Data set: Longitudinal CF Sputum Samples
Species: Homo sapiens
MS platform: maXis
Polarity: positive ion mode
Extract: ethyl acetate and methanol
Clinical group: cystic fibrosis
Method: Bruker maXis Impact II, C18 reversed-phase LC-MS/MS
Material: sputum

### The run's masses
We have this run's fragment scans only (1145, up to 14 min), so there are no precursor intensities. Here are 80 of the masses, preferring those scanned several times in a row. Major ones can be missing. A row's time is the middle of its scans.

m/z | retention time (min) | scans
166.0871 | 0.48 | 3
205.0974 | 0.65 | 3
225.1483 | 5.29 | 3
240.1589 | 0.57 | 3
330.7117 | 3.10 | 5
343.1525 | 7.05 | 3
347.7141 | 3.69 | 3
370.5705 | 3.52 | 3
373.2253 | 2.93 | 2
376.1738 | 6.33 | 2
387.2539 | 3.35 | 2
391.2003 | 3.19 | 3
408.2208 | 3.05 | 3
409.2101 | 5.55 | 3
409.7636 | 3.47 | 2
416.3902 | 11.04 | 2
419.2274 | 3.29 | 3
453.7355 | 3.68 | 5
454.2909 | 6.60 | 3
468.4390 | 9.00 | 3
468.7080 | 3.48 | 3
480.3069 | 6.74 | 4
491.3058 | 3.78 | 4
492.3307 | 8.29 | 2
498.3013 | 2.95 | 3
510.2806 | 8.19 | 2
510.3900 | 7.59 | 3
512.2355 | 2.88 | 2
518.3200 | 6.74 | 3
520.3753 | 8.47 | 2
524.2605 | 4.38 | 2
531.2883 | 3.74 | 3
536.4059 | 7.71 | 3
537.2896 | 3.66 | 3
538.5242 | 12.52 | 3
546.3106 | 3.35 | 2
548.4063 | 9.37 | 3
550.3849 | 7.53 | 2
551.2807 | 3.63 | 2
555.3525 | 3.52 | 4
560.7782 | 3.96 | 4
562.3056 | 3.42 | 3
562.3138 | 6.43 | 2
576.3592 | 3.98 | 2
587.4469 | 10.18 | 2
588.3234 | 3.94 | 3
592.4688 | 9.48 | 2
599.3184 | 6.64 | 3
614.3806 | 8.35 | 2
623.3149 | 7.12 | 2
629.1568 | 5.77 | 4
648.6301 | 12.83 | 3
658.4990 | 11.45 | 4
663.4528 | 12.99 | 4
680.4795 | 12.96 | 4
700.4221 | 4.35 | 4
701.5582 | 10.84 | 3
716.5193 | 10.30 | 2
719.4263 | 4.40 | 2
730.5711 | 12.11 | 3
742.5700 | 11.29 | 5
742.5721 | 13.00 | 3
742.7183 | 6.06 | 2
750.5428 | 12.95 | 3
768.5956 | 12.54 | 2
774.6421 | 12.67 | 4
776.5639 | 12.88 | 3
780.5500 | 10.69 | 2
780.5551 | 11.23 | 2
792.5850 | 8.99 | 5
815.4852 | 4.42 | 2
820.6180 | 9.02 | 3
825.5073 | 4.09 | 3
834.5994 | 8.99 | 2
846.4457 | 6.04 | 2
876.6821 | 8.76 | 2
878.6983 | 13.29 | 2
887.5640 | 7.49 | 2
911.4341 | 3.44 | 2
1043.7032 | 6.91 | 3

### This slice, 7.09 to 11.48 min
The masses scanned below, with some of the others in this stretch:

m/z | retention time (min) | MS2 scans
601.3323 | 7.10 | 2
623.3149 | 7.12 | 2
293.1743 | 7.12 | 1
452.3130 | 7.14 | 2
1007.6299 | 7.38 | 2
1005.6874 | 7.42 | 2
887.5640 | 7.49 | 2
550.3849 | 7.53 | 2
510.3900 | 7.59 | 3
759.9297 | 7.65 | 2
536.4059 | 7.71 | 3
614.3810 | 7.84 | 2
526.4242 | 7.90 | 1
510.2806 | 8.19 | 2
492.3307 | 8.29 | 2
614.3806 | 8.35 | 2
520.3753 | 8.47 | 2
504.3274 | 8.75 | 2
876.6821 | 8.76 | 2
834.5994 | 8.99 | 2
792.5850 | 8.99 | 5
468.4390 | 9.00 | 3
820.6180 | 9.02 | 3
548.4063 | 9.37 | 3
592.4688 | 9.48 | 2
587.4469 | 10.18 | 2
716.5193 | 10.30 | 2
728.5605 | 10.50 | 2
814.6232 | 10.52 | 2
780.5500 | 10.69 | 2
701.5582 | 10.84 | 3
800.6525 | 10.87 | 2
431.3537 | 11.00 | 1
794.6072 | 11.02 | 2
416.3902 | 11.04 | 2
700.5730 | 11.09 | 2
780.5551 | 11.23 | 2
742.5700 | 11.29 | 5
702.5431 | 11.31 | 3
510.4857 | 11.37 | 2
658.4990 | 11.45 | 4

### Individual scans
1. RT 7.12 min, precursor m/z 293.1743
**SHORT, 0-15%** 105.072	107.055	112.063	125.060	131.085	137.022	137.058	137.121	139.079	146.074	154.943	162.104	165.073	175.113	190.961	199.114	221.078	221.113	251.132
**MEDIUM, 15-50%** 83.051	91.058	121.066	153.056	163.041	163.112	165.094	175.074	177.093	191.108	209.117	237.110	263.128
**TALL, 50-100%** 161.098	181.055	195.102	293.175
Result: Ion C17H25O4+, likely [M+H]+ of C17H24O4; structure open.

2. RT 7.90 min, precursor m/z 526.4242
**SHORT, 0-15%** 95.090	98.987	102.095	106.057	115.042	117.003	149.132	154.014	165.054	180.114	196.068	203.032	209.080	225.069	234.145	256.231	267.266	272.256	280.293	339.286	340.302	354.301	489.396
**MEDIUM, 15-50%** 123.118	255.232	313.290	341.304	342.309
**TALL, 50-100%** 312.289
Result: Best ion formula, uncertain: C34H56NO3+.
Structure candidates for C34H55NO3 [M+H]+, most likely first:
CCCCN(C)C(=O)CCCCCCCCCCC1Cc2cc(O)ccc2C2CCC3(C)C(O)CCC3C12: 0.25
something else: 0.75
Peak formulas, by exact mass:
149.132 C11H17+
165.054 C9H9O3+
255.232 C16H31O2+
267.266 C18H35O+
272.256 C16H34NO2+
312.289 C19H38NO2+
339.286 C21H39O3+
340.302 C24H38N+
341.304 C21H41O3+
354.301 C21H40NO3+

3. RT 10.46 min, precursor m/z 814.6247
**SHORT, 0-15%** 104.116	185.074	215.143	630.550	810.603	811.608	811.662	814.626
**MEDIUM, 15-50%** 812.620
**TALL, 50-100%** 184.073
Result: Level 3: PC 38:2 | C46H88NO8P | [M+H]+.
Peak formulas, by exact mass:
184.073 C5H15NO4P+
215.143 C15H19O+
814.626 C46H89NO8P+ precursor

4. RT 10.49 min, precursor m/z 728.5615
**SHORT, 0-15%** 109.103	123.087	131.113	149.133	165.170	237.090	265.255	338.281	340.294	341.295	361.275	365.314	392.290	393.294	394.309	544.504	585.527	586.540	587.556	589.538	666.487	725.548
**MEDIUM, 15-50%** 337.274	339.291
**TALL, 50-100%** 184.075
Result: Composition C41H79NO7P+; not identified further. Class: Glycerophospholipids.
Peak formulas, by exact mass:
149.133 C11H17+
184.075 C12H10NO+
237.090 C16H13O2+
337.274 C21H37O3+
361.275 C23H37O3+
392.290 C20H43NO4P+
585.527 C39H69O3+
666.487 C38H69NO6P+

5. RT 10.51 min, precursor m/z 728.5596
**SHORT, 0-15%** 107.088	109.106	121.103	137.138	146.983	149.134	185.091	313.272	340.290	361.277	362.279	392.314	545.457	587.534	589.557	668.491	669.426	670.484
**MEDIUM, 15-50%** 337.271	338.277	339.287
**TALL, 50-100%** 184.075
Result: Composition C41H79NO7P+; not identified further. Class: Glycerophospholipids.
Peak formulas, by exact mass:
146.983 C4H4O4P+
184.075 C12H10NO+
313.272 C19H37O3+
337.271 C21H37O3+
339.287 C21H39O3+
362.279 C19H41NO3P+
392.314 C24H42NO3+
545.457 C35H61O4+
587.534 C39H71O3+
589.557 C39H73O3+
670.484 C37H69NO7P+

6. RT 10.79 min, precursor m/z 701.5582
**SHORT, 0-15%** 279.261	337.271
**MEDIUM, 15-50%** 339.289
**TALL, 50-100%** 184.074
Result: Fragments are those of a sphingomyelin. Mass fits SM 34:2;O2, C39H77N2O6P, as [M+H]+.

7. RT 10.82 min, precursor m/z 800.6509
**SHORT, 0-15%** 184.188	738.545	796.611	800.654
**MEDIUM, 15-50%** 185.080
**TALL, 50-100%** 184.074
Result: ether phosphatidylcholine; PC O-38:2; C46H90NO7P; [M+H]+. Sum composition; the individual chains are not resolved.
Peak formulas, by exact mass:
184.074 C5H15NO4P+
800.654 C46H91NO7P+ precursor

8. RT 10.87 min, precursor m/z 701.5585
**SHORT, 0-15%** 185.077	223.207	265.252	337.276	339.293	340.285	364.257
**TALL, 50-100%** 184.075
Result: Ion C39H78N2O6P+, likely [M+H]+ of C39H77N2O6P; structure open. Class: Sphingolipids.
Peak formulas, by exact mass:
184.075 C12H10NO+
265.252 C18H33O+
340.285 C20H38NO3+

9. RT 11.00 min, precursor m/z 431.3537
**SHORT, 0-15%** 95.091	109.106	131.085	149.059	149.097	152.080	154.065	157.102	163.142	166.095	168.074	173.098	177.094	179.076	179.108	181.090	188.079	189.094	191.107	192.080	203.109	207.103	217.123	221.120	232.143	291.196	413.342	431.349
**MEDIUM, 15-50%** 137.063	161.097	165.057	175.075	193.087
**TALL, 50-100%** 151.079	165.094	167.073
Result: Best ion formula, uncertain: C28H47O3+. A better scan would help confirm this. Some main peaks are unassigned, so the spectrum may be mixed.

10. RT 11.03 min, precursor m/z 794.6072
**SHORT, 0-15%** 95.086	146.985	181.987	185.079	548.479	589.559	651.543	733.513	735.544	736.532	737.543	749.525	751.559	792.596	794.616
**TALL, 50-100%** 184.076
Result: Best ion formula, uncertain: C46H85NO7P+.
Peak formulas, by exact mass:
95.086 C7H11+
146.985 C4H4O4P+
184.076 C12H10NO+
548.479 C31H67NO4P+
651.543 C40H76O4P+
737.543 C43H78O7P+
751.559 C44H80O7P+

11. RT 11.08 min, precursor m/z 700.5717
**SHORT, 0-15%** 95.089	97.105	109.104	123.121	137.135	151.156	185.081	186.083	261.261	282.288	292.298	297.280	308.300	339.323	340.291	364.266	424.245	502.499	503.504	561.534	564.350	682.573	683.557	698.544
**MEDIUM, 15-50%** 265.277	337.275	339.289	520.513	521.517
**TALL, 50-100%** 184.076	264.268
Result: Lipid: HexCer 18:1;O2/16:0 (C40H77NO8, [M+H]+).
Peak formulas, by exact mass:
264.268 C18H34N+
292.298 C20H38N+
297.280 C19H37O2+
337.275 C21H37O3+
339.289 C21H39O3+
339.323 C22H43O2+
364.266 C18H38NO6+
502.499 C34H64NO+

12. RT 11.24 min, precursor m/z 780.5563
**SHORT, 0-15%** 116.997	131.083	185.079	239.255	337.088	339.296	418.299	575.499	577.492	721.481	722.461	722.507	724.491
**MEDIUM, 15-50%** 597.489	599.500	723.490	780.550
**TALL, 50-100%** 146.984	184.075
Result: Likely the lipid PC 36:5 (C44H78NO8P, [M+H]+).
Peak formulas, by exact mass:
146.984 C4H4O4P+
184.075 C12H10NO+
575.499 C37H67O4+
577.492 C33H70O5P+
599.500 C39H67O4+
721.481 C41H70O8P+
722.507 C41H73NO7P+
723.490 C41H72O8P+
780.550 C44H79NO8P+ precursor

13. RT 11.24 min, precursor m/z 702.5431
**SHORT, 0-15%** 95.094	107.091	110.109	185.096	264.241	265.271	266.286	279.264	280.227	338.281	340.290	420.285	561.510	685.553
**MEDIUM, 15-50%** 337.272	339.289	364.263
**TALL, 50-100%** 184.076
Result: Composition C39H77NO7P+; not identified further. Class: Glycerophospholipids.
Peak formulas, by exact mass:
184.076 C12H10NO+
185.096 C13H13O+
280.227 C17H30NO2+
337.272 C21H37O3+
339.289 C21H39O3+
420.285 C21H43NO5P+

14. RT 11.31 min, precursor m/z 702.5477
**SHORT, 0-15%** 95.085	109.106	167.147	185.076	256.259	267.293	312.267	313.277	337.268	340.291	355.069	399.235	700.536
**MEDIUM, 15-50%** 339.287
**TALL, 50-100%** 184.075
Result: Composition C39H77NO7P+; not identified further. Class: Glycerophospholipids.
Peak formulas, by exact mass:
95.085 C7H11+
184.075 C12H10NO+
312.267 C22H34N+
339.287 C21H39O3+

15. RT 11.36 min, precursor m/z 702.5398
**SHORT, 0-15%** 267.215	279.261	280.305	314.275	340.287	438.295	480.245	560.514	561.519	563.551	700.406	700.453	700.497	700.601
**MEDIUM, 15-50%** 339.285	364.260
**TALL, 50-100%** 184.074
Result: Composition C39H77NO7P+; not identified further. Class: Glycerophospholipids.
Peak formulas, by exact mass:
438.295 C21H45NO6P+
560.514 C33H71NO3P+
561.519 C37H69O3+

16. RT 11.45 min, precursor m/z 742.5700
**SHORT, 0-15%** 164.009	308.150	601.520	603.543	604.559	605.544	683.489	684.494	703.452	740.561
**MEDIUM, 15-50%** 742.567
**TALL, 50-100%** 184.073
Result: [M+H]+ of PC O-34:3, C42H80NO7P (rule-based lipid annotation).
Peak formulas, by exact mass:
184.073 C5H15NO4P+
601.520 C39H69O4+
603.543 C36H76O4P+
684.494 C38H71NO7P+

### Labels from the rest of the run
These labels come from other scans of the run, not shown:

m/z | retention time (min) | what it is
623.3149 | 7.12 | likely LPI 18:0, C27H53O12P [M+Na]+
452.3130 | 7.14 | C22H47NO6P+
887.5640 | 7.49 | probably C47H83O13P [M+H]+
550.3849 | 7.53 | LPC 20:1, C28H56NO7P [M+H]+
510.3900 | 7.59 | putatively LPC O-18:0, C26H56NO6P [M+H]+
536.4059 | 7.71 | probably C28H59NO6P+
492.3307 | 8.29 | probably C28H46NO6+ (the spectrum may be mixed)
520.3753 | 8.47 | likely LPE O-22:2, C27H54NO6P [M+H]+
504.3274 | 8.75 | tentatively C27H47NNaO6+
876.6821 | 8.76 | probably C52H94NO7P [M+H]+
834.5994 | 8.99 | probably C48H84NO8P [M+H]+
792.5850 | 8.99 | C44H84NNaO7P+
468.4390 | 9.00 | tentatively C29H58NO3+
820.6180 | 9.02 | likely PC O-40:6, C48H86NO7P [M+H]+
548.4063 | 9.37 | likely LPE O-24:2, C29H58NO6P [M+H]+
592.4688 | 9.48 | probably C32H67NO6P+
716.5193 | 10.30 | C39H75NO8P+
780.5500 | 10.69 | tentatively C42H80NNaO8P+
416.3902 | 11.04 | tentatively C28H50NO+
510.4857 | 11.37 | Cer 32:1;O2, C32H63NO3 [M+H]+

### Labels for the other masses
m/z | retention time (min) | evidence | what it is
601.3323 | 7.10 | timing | probably [M+H]+ of the molecule that gives 623.3149 (likely LPI 18:0)
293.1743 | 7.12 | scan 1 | probably C17H24O4 [M+H]+
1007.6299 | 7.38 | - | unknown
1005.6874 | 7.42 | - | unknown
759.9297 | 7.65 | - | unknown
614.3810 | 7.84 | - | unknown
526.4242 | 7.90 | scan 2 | tentatively C34H56NO3+
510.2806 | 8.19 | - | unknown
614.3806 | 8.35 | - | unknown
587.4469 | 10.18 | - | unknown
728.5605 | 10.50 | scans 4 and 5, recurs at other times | C41H79NO7P+ (perhaps background, or a peak's tail)
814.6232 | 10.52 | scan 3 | PC 38:2, C46H88NO8P [M+H]+
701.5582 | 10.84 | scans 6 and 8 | SM 34:2;O2, C39H77N2O6P [M+H]+
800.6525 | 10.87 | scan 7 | PC O-38:2, C46H90NO7P [M+H]+
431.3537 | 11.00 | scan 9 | tentatively C28H47O3+ (the spectrum may be mixed)
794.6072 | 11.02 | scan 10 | tentatively C46H85NO7P+
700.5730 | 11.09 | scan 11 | HexCer 18:1;O2/16:0, C40H77NO8 [M+H]+
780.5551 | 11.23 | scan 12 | likely PC 36:5, C44H78NO8P [M+H]+
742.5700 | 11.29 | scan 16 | PC O-34:3, C42H80NO7P [M+H]+
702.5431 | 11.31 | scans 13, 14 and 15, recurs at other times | C39H77NO7P+ (perhaps background, or a peak's tail)
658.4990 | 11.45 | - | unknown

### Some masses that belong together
- At 7.12 min, 2 masses probably come from one molecule, likely LPI 18:0 (C27H53O12P): 623.3149 [M+Na]+ and 601.3323 [M+H]+.